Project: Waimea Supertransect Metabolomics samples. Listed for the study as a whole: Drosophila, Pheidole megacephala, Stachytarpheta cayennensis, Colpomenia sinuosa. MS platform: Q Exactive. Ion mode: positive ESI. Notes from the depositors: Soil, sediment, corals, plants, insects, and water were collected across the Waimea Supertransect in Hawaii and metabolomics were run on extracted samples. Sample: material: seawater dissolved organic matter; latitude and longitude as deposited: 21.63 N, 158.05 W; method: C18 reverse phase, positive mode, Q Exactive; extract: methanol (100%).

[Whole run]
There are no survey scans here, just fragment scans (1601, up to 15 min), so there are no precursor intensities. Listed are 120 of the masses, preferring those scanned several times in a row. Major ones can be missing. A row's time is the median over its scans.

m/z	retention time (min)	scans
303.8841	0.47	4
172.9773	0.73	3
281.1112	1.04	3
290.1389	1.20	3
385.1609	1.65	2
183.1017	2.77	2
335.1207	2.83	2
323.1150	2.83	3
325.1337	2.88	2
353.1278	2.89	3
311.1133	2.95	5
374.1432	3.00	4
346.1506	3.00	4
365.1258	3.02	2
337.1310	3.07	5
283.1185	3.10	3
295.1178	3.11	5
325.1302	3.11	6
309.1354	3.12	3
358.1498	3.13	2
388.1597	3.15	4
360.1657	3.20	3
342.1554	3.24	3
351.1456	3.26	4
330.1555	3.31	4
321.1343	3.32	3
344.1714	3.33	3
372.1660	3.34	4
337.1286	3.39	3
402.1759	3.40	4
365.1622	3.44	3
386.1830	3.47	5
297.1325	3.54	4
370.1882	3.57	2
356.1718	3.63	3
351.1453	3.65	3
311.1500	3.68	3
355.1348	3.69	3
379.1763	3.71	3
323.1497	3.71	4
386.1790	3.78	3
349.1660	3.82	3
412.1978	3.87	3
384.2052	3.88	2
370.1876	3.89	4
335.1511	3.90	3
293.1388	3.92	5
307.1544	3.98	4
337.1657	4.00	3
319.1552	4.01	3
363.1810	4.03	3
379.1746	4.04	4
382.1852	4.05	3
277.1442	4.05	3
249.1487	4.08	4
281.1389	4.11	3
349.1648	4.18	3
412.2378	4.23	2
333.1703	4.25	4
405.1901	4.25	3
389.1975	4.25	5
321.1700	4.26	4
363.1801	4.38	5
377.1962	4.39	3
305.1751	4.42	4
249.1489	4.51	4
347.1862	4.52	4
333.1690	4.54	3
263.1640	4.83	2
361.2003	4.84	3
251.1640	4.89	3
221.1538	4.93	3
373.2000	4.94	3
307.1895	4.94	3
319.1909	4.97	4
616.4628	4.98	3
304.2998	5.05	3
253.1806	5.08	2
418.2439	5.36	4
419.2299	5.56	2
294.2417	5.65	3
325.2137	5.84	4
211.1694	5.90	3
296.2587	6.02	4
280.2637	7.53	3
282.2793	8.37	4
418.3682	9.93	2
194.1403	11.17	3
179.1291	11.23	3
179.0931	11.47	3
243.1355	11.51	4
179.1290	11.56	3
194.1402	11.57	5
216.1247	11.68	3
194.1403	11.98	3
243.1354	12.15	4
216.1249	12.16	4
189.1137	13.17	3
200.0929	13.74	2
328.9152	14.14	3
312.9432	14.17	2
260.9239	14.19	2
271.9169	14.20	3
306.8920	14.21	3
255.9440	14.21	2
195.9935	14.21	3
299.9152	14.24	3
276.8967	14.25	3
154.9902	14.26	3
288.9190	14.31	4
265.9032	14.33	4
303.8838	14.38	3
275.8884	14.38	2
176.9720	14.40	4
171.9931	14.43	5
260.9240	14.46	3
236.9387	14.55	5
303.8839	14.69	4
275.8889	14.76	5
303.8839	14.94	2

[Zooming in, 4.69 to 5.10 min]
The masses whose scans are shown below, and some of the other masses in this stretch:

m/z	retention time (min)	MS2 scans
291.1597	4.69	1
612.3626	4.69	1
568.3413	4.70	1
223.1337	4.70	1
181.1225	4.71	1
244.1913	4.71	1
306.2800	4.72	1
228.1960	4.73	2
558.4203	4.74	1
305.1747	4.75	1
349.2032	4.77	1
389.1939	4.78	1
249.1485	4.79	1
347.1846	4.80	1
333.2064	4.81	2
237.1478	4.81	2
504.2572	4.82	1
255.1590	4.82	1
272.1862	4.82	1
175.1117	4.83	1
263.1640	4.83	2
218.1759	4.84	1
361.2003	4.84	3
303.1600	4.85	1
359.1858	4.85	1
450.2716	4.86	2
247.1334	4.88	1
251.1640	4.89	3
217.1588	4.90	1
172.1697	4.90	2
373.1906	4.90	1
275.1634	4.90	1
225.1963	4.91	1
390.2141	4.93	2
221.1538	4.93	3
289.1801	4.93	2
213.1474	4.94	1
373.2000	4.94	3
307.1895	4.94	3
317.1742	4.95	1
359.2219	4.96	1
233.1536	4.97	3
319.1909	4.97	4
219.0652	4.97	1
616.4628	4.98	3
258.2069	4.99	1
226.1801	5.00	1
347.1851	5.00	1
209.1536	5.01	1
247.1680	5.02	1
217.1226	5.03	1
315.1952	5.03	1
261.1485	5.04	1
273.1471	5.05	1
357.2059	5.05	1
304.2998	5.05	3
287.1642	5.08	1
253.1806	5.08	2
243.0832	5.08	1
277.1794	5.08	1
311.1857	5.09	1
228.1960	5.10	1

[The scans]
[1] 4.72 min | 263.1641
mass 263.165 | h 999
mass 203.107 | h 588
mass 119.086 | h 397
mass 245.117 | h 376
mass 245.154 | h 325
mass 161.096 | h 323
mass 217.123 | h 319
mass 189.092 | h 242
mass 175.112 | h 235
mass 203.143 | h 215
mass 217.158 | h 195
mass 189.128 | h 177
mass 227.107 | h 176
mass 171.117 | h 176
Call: Ion formula C16H23O3+; adduct and structure open. (p = 1.00).
Peak formulas, by exact mass: 263.165 = C16H23O3+ (precursor) | 245.154 = C16H21O2+ (loss of H2O) | 217.123 = C14H17O2+ (loss of C2H6O) | 203.143 = C14H19O+ (loss of C2H4O2) | 203.107 = C13H15O2+ (loss of C3H8O) | 189.128 = C13H17O+ (loss of C3H6O2) | 189.092 = C12H13O2+ (loss of C4H10O) | 175.112 = C12H15O+ (loss of C4H8O2) | 171.117 = C13H15+ (loss of C3H8O3) | 161.096 = C11H13O+ | 119.086 = C9H11+

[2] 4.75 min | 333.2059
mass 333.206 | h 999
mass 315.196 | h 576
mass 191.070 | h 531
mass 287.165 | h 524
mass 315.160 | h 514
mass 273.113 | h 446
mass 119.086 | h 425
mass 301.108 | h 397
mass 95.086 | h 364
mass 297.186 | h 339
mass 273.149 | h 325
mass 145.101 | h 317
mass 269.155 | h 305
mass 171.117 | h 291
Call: Ion formula C20H29O4+; adduct and structure open. (p = 0.99).
Peak formulas, by exact mass: 333.206 = C20H29O4+ (precursor) | 315.196 = C20H27O3+ (loss of H2O) | 297.186 = C20H25O2+ (loss of 2 H2O) | 287.165 = C18H23O3+ (loss of C2H6O) | 273.149 = C17H21O3+ (loss of C3H8O) | 269.155 = C18H21O2+ | 191.070 = C11H11O3+ | 171.117 = C13H15+ | 145.101 = C11H13+ | 119.086 = C9H11+ | 95.086 = C7H11+

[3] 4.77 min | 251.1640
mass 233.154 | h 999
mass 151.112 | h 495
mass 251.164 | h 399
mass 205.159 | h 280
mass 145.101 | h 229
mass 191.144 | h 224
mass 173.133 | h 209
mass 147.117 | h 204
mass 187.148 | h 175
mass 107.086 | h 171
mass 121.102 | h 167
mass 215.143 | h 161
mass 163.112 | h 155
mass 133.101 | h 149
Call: Ion C15H23O3+, likely [M+H]+ of C15H22O3; structure open. (p = 0.89).
Peak formulas, by exact mass: 251.164 = C15H23O3+ (precursor) | 233.154 = C15H21O2+ (loss of H2O) | 215.143 = C15H19O+ (loss of 2 H2O) | 205.159 = C14H21O+ (loss of CH2O2) | 191.144 = C13H19O+ (loss of C2H4O2) | 187.148 = C14H19+ (loss of CH2O2 + H2O) | 173.133 = C13H17+ (loss of C2H6O3) | 163.112 = C11H15O+ (loss of C4H8O2) | 151.112 = C10H15O+ | 147.117 = C11H15+ | 145.101 = C11H13+ | 133.101 = C10H13+ | 121.102 = C9H13+ | 107.086 = C8H11+

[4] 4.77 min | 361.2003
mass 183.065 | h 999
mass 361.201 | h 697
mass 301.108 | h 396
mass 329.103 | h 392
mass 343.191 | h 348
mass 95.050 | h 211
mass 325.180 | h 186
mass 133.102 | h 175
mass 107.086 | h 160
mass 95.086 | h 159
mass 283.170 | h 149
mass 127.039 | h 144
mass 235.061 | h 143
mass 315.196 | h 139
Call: Ion formula C21H29O5+; adduct and structure open. (p = 1.00).
Peak formulas, by exact mass: 361.201 = C21H29O5+ (precursor) | 343.191 = C21H27O4+ (loss of H2O) | 325.180 = C21H25O3+ (loss of 2 H2O) | 315.196 = C20H27O3+ (loss of CH2O2) | 283.170 = C19H23O2+ (loss of C2H6O3) | 235.061 = C12H11O5+ | 183.065 = C9H11O4+ | 133.102 = C10H13+ | 127.039 = C6H7O3+ | 107.086 = C8H11+ | 95.086 = C7H11+ | 95.050 = C6H7O+

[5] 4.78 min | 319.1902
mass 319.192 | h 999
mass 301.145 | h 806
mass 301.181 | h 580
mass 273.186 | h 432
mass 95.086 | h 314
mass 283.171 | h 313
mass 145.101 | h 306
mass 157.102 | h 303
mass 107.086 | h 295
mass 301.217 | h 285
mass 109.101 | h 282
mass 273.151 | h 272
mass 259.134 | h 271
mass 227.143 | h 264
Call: Ion formula C19H27O4+; adduct and structure open. (p = 1.00).
Peak formulas, by exact mass: 319.192 = C19H27O4+ (precursor) | 301.181 = C19H25O3+ (loss of H2O) | 283.171 = C19H23O2+ (loss of 2 H2O) | 273.186 = C18H25O2+ (loss of CH2O2) | 273.151 = C17H21O3+ (loss of C2H6O) | 259.134 = C16H19O3+ (loss of C3H8O) | 227.143 = C16H19O+ (loss of C3H8O3) | 157.102 = C12H13+ | 145.101 = C11H13+ | 109.101 = C8H13+ | 107.086 = C8H11+ | 95.086 = C7H11+

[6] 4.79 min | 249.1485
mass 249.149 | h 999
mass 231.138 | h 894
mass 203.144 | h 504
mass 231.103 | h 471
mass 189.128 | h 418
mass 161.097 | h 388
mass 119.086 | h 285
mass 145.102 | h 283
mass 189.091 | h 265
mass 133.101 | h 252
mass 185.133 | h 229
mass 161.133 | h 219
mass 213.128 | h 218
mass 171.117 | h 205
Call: Ion C15H21O3+, likely [M+H]+ of C15H20O3; structure open. (p = 0.81). Likely class: Prenol lipids.
Peak formulas, by exact mass: 249.149 = C15H21O3+ (precursor) | 231.138 = C15H19O2+ (loss of H2O) | 213.128 = C15H17O+ (loss of 2 H2O) | 203.144 = C14H19O+ (loss of CH2O2) | 189.128 = C13H17O+ (loss of C2H4O2) | 189.091 = C12H13O2+ (loss of C3H8O) | 185.133 = C14H17+ (loss of CH2O2 + H2O) | 171.117 = C13H15+ (loss of C2H6O3) | 161.133 = C12H17+ (loss of C3H4O3) | 161.097 = C11H13O+ (loss of C4H8O2) | 145.102 = C11H13+ | 133.101 = C10H13+ | 119.086 = C9H11+

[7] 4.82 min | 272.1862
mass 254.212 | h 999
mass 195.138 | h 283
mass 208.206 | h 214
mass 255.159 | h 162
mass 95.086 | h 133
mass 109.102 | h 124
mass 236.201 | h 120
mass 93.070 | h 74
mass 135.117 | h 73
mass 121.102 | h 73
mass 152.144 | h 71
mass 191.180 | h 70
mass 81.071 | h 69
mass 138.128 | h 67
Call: Ion C14H26NO4+, likely [M+NH4]+ of C14H22O4; structure open. Some main peaks are unassigned, so the spectrum may be mixed.

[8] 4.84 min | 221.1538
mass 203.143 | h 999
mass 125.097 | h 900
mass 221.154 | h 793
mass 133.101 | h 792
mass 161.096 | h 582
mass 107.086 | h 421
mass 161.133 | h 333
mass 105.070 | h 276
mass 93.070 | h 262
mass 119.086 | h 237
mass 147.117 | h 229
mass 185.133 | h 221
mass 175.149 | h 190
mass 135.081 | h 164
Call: Ion formula C14H21O2+; adduct and structure open. (p = 1.00).
Peak formulas, by exact mass: 221.154 = C14H21O2+ (precursor) | 203.143 = C14H19O+ (loss of H2O) | 185.133 = C14H17+ (loss of 2 H2O) | 175.149 = C13H19+ (loss of CH2O2) | 161.133 = C12H17+ (loss of C2H4O2) | 161.096 = C11H13O+ (loss of C3H8O) | 147.117 = C11H15+ (loss of C3H6O2) | 135.081 = C9H11O+ (loss of C5H10O) | 133.101 = C10H13+ (loss of C4H8O2) | 125.097 = C8H13O+ (loss of C6H8O) | 119.086 = C9H11+ | 107.086 = C8H11+ | 105.070 = C8H9+ | 93.070 = C7H9+

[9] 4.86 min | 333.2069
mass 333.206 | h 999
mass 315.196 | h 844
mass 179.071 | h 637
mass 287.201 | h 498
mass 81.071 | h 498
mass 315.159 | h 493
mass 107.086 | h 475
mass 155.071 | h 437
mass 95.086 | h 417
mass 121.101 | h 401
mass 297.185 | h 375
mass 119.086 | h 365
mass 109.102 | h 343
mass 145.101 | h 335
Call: Ion formula C20H29O4+; adduct and structure open. (p = 1.00).
Peak formulas, by exact mass: 333.206 = C20H29O4+ (precursor) | 315.196 = C20H27O3+ (loss of H2O) | 297.185 = C20H25O2+ (loss of 2 H2O) | 287.201 = C19H27O2+ (loss of CH2O2) | 179.071 = C10H11O3+ | 155.071 = C8H11O3+ | 145.101 = C11H13+ | 121.101 = C9H13+ | 119.086 = C9H11+ | 109.102 = C8H13+ | 107.086 = C8H11+ | 95.086 = C7H11+ | 81.071 = C6H9+

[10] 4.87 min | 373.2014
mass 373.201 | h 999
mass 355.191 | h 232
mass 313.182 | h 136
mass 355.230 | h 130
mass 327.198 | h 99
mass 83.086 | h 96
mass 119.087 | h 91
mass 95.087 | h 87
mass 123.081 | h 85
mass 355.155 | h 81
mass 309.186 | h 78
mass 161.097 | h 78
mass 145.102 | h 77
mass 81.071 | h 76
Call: Ion formula C22H29O5+; adduct and structure open. (p = 0.99).
Peak formulas, by exact mass: 373.201 = C22H29O5+ (precursor) | 355.191 = C22H27O4+ (loss of H2O) | 327.198 = C21H27O3+ (loss of CH2O2) | 313.182 = C20H25O3+ (loss of C2H4O2) | 309.186 = C21H25O2+ (loss of CH2O2 + H2O) | 161.097 = C11H13O+ | 145.102 = C11H13+ | 123.081 = C8H11O+ | 119.087 = C9H11+ | 95.087 = C7H11+ | 83.086 = C6H11+ | 81.071 = C6H9+

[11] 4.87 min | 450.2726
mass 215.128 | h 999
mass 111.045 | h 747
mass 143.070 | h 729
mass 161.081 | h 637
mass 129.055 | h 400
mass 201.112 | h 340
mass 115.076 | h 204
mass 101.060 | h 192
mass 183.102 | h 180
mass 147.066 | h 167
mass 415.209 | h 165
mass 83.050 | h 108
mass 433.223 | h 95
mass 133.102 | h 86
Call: Ion C21H40NO9+, likely [M+NH4]+ of C21H36O9; structure open. (p = 0.97).
Peak formulas, by exact mass: 215.128 = C11H19O4+ | 201.112 = C10H17O4+ | 183.102 = C10H15O3+ | 161.081 = C7H13O4+ | 147.066 = C6H11O4+ | 143.070 = C7H11O3+ | 133.102 = C10H13+ | 129.055 = C6H9O3+ | 115.076 = C6H11O2+ | 111.045 = C6H7O2+ | 101.060 = C5H9O2+ | 83.050 = C5H7O+

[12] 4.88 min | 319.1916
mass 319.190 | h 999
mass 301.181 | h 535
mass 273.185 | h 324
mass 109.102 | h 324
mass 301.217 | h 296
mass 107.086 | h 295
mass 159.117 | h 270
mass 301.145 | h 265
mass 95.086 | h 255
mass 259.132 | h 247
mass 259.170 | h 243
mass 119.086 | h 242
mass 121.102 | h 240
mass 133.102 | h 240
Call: Ion formula C19H27O4+; adduct and structure open. (p = 1.00).
Peak formulas, by exact mass: 319.190 = C19H27O4+ (precursor) | 301.181 = C19H25O3+ (loss of H2O) | 273.185 = C18H25O2+ (loss of CH2O2) | 259.170 = C17H23O2+ (loss of C2H4O2) | 159.117 = C12H15+ | 133.102 = C10H13+ | 121.102 = C9H13+ | 119.086 = C9H11+ | 109.102 = C8H13+ | 107.086 = C8H11+ | 95.086 = C7H11+

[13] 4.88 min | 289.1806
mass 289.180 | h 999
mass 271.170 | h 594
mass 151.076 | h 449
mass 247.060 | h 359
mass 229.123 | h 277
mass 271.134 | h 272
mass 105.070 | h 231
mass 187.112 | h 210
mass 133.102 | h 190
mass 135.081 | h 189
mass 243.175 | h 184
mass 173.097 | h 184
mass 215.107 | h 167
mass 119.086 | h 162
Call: Ion formula C18H25O3+; adduct and structure open. (p = 1.00).
Peak formulas, by exact mass: 289.180 = C18H25O3+ (precursor) | 271.170 = C18H23O2+ (loss of H2O) | 243.175 = C17H23O+ (loss of CH2O2) | 229.123 = C15H17O2+ (loss of C3H8O) | 215.107 = C14H15O2+ (loss of C4H10O) | 187.112 = C13H15O+ | 173.097 = C12H13O+ | 151.076 = C9H11O2+ | 135.081 = C9H11O+ | 133.102 = C10H13+ | 119.086 = C9H11+ | 105.070 = C8H9+

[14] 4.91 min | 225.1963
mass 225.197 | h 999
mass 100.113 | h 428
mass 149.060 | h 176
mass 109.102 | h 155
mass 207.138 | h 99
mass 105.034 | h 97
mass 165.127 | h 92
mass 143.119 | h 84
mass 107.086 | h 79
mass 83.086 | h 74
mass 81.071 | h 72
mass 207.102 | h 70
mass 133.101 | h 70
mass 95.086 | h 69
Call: Tentatively Dicyclohexylurea, O=C(NC1CCCCC1)NC1CCCCC1 or a related isomer (C13H24N2O, [M+H]+). (p = 0.69).
Peak formulas, by exact mass: 225.197 = C13H25N2O+ (precursor) | 165.127 = C11H17O+ (loss of C2H8N2) | 143.119 = C7H15N2O+ (loss of C6H10) | 133.101 = C10H13+ | 109.102 = C8H13+ | 107.086 = C8H11+ | 105.034 = C7H5O+ | 100.113 = C6H14N+ | 95.086 = C7H11+ | 83.086 = C6H11+ | 81.071 = C6H9+
Chance of each structure for C13H24N2O [M+H]+: Dicyclohexylurea, O=C(NC1CCCCC1)NC1CCCCC1, p=0.46 | not listed, p=0.54

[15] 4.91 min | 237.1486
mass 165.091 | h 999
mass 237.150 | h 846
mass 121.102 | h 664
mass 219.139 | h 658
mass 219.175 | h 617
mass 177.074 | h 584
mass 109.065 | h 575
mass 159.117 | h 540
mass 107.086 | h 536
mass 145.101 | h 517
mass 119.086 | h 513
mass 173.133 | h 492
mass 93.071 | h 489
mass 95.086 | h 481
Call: Ion C14H21O3+, likely [M+H]+ of C14H20O3; structure open. (p = 0.72).
Peak formulas, by exact mass: 237.150 = C14H21O3+ (precursor) | 219.139 = C14H19O2+ (loss of H2O) | 173.133 = C13H17+ (loss of CH2O2 + H2O) | 165.091 = C10H13O2+ (loss of C4H8O) | 159.117 = C12H15+ (loss of C2H6O3) | 145.101 = C11H13+ (loss of C3H8O3) | 121.102 = C9H13+ | 119.086 = C9H11+ | 109.065 = C7H9O+ | 107.086 = C8H11+ | 95.086 = C7H11+ | 93.071 = C7H9+

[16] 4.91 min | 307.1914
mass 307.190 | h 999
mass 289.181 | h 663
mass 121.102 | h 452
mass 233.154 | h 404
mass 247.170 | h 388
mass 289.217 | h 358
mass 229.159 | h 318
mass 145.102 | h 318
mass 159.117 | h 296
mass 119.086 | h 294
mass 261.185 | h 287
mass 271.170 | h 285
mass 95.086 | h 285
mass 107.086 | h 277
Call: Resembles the [M+H]+ spectrum of parthenolide (C=C1C(=O)OC2C1CCC(C)=CCCC1(C)OC21, m/z 249.1485); the precursor differs by +C3H6O. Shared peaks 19, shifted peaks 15. Formula C18H26O4, [M+H]+. The link is tentative.
Peak formulas, by exact mass: 307.190 = C18H27O4+ (precursor) | 289.181 = C18H25O3+ (loss of H2O) | 271.170 = C18H23O2+ (loss of 2 H2O) | 247.170 = C16H23O2+ (loss of C2H4O2) | 233.154 = C15H21O2+ (loss of C3H6O2) | 229.159 = C16H21O+ (loss of C2H6O3) | 159.117 = C12H15+ | 145.102 = C11H13+ | 121.102 = C9H13+ | 119.086 = C9H11+ | 107.086 = C8H11+ | 95.086 = C7H11+

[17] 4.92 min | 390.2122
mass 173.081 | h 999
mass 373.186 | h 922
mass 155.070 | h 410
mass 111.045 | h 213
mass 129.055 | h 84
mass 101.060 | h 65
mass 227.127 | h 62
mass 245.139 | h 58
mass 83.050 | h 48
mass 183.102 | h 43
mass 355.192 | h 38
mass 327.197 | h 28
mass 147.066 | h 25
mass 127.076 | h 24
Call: Ion C18H32NO8+, likely [M+NH4]+ of C18H28O8; structure open. (p = 1.00).
Peak formulas, by exact mass: 373.186 = C18H29O8+ (loss of NH3) | 245.139 = C12H21O5+ | 183.102 = C10H15O3+ | 173.081 = C8H13O4+ | 155.070 = C8H11O3+ | 129.055 = C6H9O3+ | 111.045 = C6H7O2+ | 101.060 = C5H9O2+ | 83.050 = C5H7O+
Chance of each structure for C18H28O8 [M+NH4]+: O=C1CCCCC(=O)OCCOC(=O)CCCCC(=O)OCCCCO1 (in silico), p=0.11 | not listed, p=0.89

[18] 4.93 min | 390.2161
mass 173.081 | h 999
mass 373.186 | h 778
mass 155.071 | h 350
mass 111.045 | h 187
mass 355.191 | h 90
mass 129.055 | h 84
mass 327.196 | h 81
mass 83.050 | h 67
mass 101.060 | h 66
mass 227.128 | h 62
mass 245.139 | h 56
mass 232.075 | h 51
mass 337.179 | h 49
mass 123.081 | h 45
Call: Low-mass fragments fit 129.055 C6H9O3+, 111.045 C6H7O2+, 101.060 C5H9O2+, 83.050 C5H7O+. No formula scored well. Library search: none.

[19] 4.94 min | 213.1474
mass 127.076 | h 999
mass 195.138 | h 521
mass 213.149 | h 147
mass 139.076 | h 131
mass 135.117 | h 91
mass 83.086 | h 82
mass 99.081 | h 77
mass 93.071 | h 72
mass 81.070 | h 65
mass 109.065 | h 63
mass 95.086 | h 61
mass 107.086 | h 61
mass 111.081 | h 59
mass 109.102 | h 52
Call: Ion C12H21O3+, likely [M+H]+ of C12H20O3; structure open. (p = 0.93).
Peak formulas, by exact mass: 213.149 = C12H21O3+ (precursor) | 195.138 = C12H19O2+ (loss of H2O) | 139.076 = C8H11O2+ (loss of C4H10O) | 135.117 = C10H15+ (loss of C2H6O3) | 127.076 = C7H11O2+ (loss of C5H10O) | 111.081 = C7H11O+ | 109.102 = C8H13+ | 109.065 = C7H9O+ | 107.086 = C8H11+ | 99.081 = C6H11O+ | 95.086 = C7H11+ | 93.071 = C7H9+ | 83.086 = C6H11+ | 81.070 = C6H9+

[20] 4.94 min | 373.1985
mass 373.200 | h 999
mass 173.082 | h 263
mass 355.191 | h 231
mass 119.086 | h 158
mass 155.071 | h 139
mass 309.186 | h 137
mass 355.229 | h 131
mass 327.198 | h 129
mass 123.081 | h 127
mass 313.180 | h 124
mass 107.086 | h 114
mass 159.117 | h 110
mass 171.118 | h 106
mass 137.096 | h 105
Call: Ion C20H30NaO5+, likely [M+Na]+ of C20H30O5; structure open. (p = 0.94).
Peak formulas, by exact mass: 373.200 = C20H30NaO5+ (precursor) | 313.180 = C20H25O3+ | 173.082 = C8H13O4+ | 171.118 = C13H15+ | 159.117 = C12H15+ | 155.071 = C8H11O3+ | 137.096 = C9H13O+ | 123.081 = C8H11O+ | 119.086 = C9H11+ | 107.086 = C8H11+

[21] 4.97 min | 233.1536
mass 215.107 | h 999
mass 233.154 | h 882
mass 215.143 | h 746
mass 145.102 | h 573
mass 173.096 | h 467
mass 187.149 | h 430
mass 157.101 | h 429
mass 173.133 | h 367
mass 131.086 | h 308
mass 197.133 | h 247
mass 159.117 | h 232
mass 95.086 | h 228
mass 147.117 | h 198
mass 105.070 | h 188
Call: Ion formula C15H21O2+; adduct and structure open. (p = 1.00).
Peak formulas, by exact mass: 233.154 = C15H21O2+ (precursor) | 197.133 = C15H17+ (loss of 2 H2O) | 187.149 = C14H19+ (loss of CH2O2) | 173.133 = C13H17+ (loss of C2H4O2) | 173.096 = C12H13O+ (loss of C3H8O) | 159.117 = C12H15+ (loss of C3H6O2) | 157.101 = C12H13+ (loss of C3H8O2) | 147.117 = C11H15+ (loss of C4H6O2) | 145.102 = C11H13+ (loss of C4H8O2) | 131.086 = C10H11+ | 105.070 = C8H9+ | 95.086 = C7H11+

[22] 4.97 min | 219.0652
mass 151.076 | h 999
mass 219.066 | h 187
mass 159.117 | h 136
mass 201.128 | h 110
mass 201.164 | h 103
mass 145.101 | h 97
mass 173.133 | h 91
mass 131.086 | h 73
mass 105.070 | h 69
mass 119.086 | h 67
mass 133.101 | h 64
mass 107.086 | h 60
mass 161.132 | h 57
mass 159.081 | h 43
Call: Ion formula probably C12H11O4+. (p = 0.77).
Peak formulas, by exact mass: 219.066 = C12H11O4+ (precursor) | 131.086 = C10H11+ (loss of C2O4) | 119.086 = C9H11+ (loss of C3O4) | 105.070 = C8H9+

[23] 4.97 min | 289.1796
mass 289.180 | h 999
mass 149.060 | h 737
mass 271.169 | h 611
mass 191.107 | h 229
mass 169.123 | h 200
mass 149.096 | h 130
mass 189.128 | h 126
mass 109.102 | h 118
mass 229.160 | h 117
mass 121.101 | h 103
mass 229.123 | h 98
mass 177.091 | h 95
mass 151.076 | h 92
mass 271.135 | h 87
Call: Comes out with scan 16, and together they fit one molecule, C18H26O4, as [M+H]+ there and [M+H-H2O]+ here. So this ion is probably C18H25O3+.
Peak formulas, by exact mass: 289.180 = C18H25O3+ (precursor) | 271.169 = C18H23O2+ (loss of H2O) | 229.160 = C16H21O+ (loss of C2H4O2) | 229.123 = C15H17O2+ (loss of C3H8O) | 191.107 = C12H15O2+ (loss of C6H10O) | 189.128 = C13H17O+ | 177.091 = C11H13O2+ | 169.123 = C10H17O2+ | 151.076 = C9H11O2+ | 149.096 = C10H13O+ | 149.060 = C9H9O2+ | 121.101 = C9H13+ | 109.102 = C8H13+

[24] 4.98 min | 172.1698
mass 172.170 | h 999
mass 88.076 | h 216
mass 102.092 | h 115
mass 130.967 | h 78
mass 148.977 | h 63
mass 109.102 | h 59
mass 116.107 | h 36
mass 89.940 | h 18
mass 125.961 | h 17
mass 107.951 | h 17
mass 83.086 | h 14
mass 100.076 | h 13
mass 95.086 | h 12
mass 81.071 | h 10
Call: Ion C10H22NO+, likely [M+H]+ of C10H21NO; structure open. (p = 0.99).
Peak formulas, by exact mass: 172.170 = C10H22NO+ (precursor) | 116.107 = C6H14NO+ (loss of C4H8) | 109.102 = C8H13+ | 102.092 = C5H12NO+ (loss of C5H10) | 100.076 = C5H10NO+ (loss of C5H12) | 95.086 = C7H11+ | 88.076 = C4H10NO+ (loss of C6H12) | 83.086 = C6H11+ (loss of C4H11NO) | 81.071 = C6H9+
Chance of each structure for C10H21NO [M+H]+: Decanamide, CCCCCCCCCC(N)=O, p=0.12 | N,N-Dimethyloctanamide, CCCCCCCC(=O)N(C)C, p=0.07 | not listed, p=0.81

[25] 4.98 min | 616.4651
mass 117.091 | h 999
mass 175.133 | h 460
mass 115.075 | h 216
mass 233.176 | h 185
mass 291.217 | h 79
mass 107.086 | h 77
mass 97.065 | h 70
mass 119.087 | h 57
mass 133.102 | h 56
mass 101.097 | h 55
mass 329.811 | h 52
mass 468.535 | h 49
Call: [M+NH4]+ of C30H62O11: PPG (10), CC(O)COC(C)COC(C)COC(C)COC(C)COC(C)COC(C)COC(C)COC(C)COC(C)CO, or an isomer much like it. (p = 0.93). Likely class: Organooxygen compounds.
Peak formulas, by exact mass: 291.217 = C15H31O5+ | 233.176 = C12H25O4+ | 175.133 = C9H19O3+ | 133.102 = C10H13+ | 119.087 = C9H11+ | 117.091 = C6H13O2+ | 115.075 = C6H11O2+ | 107.086 = C8H11+ | 101.097 = C6H13O+ | 97.065 = C6H9O+
Chance of each structure for C30H62O11 [M+NH4]+: PPG (10), CC(O)COC(C)COC(C)COC(C)COC(C)COC(C)COC(C)COC(C)COC(C)COC(C)CO, p=0.41 | CC(O)COC(C)COC(C)COC(C)COC(C)COCC(C)OCC(C)OCC(C)OCC(C)OCC(C)O, p=0.10 | not listed, p=0.49

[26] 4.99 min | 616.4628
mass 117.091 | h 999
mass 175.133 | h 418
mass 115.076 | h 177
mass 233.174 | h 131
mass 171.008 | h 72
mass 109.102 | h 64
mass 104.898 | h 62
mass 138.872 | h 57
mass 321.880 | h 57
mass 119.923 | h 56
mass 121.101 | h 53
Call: [M+NH4]+ of C30H62O11: PPG (10), CC(O)COC(C)COC(C)COC(C)COC(C)COC(C)COC(C)COC(C)COC(C)COC(C)CO, or an isomer much like it. (p = 0.91). Likely class: Organooxygen compounds.
Peak formulas, by exact mass: 175.133 = C9H19O3+ | 121.101 = C9H13+ | 117.091 = C6H13O2+ | 115.076 = C6H11O2+ | 109.102 = C8H13+
Chance of each structure for C30H62O11 [M+NH4]+: PPG (10), CC(O)COC(C)COC(C)COC(C)COC(C)COC(C)COC(C)COC(C)COC(C)COC(C)CO, p=0.40 | CC(O)COC(C)COC(C)COC(C)COC(C)COCC(C)OCC(C)OCC(C)OCC(C)OCC(C)O, p=0.10 | not listed, p=0.50

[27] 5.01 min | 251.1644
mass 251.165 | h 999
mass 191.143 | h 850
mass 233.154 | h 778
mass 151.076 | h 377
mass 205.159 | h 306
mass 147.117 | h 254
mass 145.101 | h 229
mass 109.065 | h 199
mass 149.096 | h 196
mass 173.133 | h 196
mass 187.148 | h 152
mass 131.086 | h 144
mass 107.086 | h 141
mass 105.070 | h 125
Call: Ion C15H23O3+, likely [M+H]+ of C15H22O3; structure open. (p = 0.90).
Peak formulas, by exact mass: 251.165 = C15H23O3+ (precursor) | 233.154 = C15H21O2+ (loss of H2O) | 205.159 = C14H21O+ (loss of CH2O2) | 191.143 = C13H19O+ (loss of C2H4O2) | 187.148 = C14H19+ (loss of CH2O2 + H2O) | 173.133 = C13H17+ (loss of C2H6O3) | 151.076 = C9H11O2+ | 149.096 = C10H13O+ | 147.117 = C11H15+ | 145.101 = C11H13+ | 131.086 = C10H11+ | 109.065 = C7H9O+ | 107.086 = C8H11+ | 105.070 = C8H9+

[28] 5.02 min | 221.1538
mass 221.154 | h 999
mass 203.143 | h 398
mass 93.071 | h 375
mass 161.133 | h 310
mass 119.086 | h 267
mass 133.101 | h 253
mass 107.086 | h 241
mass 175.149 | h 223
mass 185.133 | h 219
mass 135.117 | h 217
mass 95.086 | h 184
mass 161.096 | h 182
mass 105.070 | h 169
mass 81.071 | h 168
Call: Ion formula C14H21O2+; adduct and structure open. (p = 1.00).
Peak formulas, by exact mass: 221.154 = C14H21O2+ (precursor) | 203.143 = C14H19O+ (loss of H2O) | 185.133 = C14H17+ (loss of 2 H2O) | 175.149 = C13H19+ (loss of CH2O2) | 161.133 = C12H17+ (loss of C2H4O2) | 161.096 = C11H13O+ (loss of C3H8O) | 135.117 = C10H15+ (loss of C4H6O2) | 133.101 = C10H13+ (loss of C4H8O2) | 119.086 = C9H11+ | 107.086 = C8H11+ | 105.070 = C8H9+ | 95.086 = C7H11+ | 93.071 = C7H9+ | 81.071 = C6H9+

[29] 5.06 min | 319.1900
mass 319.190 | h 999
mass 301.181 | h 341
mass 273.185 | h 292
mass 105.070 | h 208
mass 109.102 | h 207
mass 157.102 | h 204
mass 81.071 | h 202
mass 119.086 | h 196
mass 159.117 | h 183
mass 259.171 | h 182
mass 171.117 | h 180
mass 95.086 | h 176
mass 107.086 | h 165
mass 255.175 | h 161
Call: Ion formula C19H27O4+; adduct and structure open. (p = 1.00).
Peak formulas, by exact mass: 319.190 = C19H27O4+ (precursor) | 301.181 = C19H25O3+ (loss of H2O) | 273.185 = C18H25O2+ (loss of CH2O2) | 259.171 = C17H23O2+ (loss of C2H4O2) | 255.175 = C18H23O+ (loss of CH2O2 + H2O) | 171.117 = C13H15+ | 159.117 = C12H15+ | 157.102 = C12H13+ | 119.086 = C9H11+ | 109.102 = C8H13+ | 107.086 = C8H11+ | 105.070 = C8H9+ | 95.086 = C7H11+ | 81.071 = C6H9+

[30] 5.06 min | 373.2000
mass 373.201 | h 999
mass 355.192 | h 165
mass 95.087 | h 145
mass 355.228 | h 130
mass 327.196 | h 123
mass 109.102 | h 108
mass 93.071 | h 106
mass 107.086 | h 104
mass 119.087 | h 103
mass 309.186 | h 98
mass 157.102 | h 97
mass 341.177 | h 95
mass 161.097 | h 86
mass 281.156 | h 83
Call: Ion formula probably C22H29O5+. (p = 0.69). Likely class: Prenol lipids.
Peak formulas, by exact mass: 373.201 = C22H29O5+ (precursor) | 355.192 = C22H27O4+ (loss of H2O) | 341.177 = C21H25O4+ (loss of CH4O) | 327.196 = C21H27O3+ (loss of CH2O2) | 309.186 = C21H25O2+ (loss of CH2O2 + H2O) | 161.097 = C11H13O+ | 157.102 = C12H13+ | 119.087 = C9H11+ | 109.102 = C8H13+ | 107.086 = C8H11+ | 95.087 = C7H11+ | 93.071 = C7H9+

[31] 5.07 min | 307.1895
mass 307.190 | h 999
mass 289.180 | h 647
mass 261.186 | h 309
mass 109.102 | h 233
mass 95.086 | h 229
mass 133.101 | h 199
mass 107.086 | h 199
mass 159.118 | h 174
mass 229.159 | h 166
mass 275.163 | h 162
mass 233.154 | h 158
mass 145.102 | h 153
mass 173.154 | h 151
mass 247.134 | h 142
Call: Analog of parthenolide (C=C1C(=O)OC2C1CCC(C)=CCCC1(C)OC21); mass difference +58.0419, +C3H6O. 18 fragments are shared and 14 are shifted. Likely C18H26O4, observed as [M+H]+. The scaffold is a hypothesis.
Peak formulas, by exact mass: 307.190 = C18H27O4+ (precursor) | 289.180 = C18H25O3+ (loss of H2O) | 261.186 = C17H25O2+ (loss of CH2O2) | 247.134 = C15H19O3+ (loss of C3H8O) | 233.154 = C15H21O2+ (loss of C3H6O2) | 229.159 = C16H21O+ (loss of C2H6O3) | 159.118 = C12H15+ | 145.102 = C11H13+ | 133.101 = C10H13+ | 109.102 = C8H13+ | 107.086 = C8H11+ | 95.086 = C7H11+

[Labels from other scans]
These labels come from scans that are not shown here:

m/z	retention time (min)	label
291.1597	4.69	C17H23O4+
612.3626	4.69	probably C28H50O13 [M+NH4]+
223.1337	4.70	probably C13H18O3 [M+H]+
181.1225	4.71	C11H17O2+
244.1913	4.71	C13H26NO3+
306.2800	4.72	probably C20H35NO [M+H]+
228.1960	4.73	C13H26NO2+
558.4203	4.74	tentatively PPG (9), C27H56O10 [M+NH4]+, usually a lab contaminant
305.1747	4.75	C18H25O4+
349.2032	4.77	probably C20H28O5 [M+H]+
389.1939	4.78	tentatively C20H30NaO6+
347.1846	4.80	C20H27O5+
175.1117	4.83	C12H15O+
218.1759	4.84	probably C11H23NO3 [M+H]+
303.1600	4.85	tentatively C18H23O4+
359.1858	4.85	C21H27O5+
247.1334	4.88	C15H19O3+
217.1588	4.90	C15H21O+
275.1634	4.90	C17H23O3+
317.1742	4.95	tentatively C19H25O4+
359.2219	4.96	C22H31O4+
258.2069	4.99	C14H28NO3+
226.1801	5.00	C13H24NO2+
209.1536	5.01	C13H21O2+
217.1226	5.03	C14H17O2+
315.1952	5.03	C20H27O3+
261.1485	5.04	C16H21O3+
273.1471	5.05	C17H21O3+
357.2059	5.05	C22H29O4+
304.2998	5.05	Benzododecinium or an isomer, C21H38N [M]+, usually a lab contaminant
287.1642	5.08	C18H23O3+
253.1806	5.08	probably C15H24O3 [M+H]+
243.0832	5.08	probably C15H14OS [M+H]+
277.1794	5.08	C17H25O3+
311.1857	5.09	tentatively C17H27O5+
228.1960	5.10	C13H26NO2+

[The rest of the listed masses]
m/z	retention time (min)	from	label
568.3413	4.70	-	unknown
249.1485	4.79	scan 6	probably C15H20O3 [M+H]+
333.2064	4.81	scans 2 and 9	C20H29O4+
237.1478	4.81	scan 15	probably C14H20O3 [M+H]+
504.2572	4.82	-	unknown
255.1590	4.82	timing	probably [M+H]+ of the molecule that gives 272.1862 (C14H22O4)
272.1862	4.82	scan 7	probably C14H22O4 [M+NH4]+ (the spectrum may be mixed)
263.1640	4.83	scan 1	C16H23O3+
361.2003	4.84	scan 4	C21H29O5+
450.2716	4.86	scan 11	probably C21H36O9 [M+NH4]+
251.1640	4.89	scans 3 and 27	probably C15H22O3 [M+H]+
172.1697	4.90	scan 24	probably C10H21NO [M+H]+
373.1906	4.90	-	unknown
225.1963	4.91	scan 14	tentatively Dicyclohexylurea or an isomer, C13H24N2O [M+H]+, usually a lab contaminant
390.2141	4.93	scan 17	probably C18H28O8 [M+NH4]+
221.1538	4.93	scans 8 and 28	C14H21O2+
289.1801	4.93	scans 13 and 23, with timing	probably [M+H-H2O]+ of the molecule that gives 307.1895 (C18H26O4)
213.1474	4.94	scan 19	probably C12H20O3 [M+H]+
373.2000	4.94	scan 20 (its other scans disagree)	probably C20H30O5 [M+Na]+
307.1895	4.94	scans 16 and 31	probably C18H26O4 [M+H]+
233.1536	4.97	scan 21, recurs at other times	C15H21O2+ (perhaps background, or a peak's tail)
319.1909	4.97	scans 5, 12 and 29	C19H27O4+
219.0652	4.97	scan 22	tentatively C12H11O4+
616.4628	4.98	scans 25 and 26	PPG (10) or an isomer, C30H62O11 [M+NH4]+, usually a lab contaminant
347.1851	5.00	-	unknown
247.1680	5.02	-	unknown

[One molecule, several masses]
- At 4.82 min, 2 masses probably come from one molecule, C14H22O4: 272.1862 [M+NH4]+ and 255.1590 [M+H]+.
- At 4.94 min, 2 masses probably come from one molecule, C18H26O4: 307.1895 [M+H]+ and 289.1801 [M+H-H2O]+.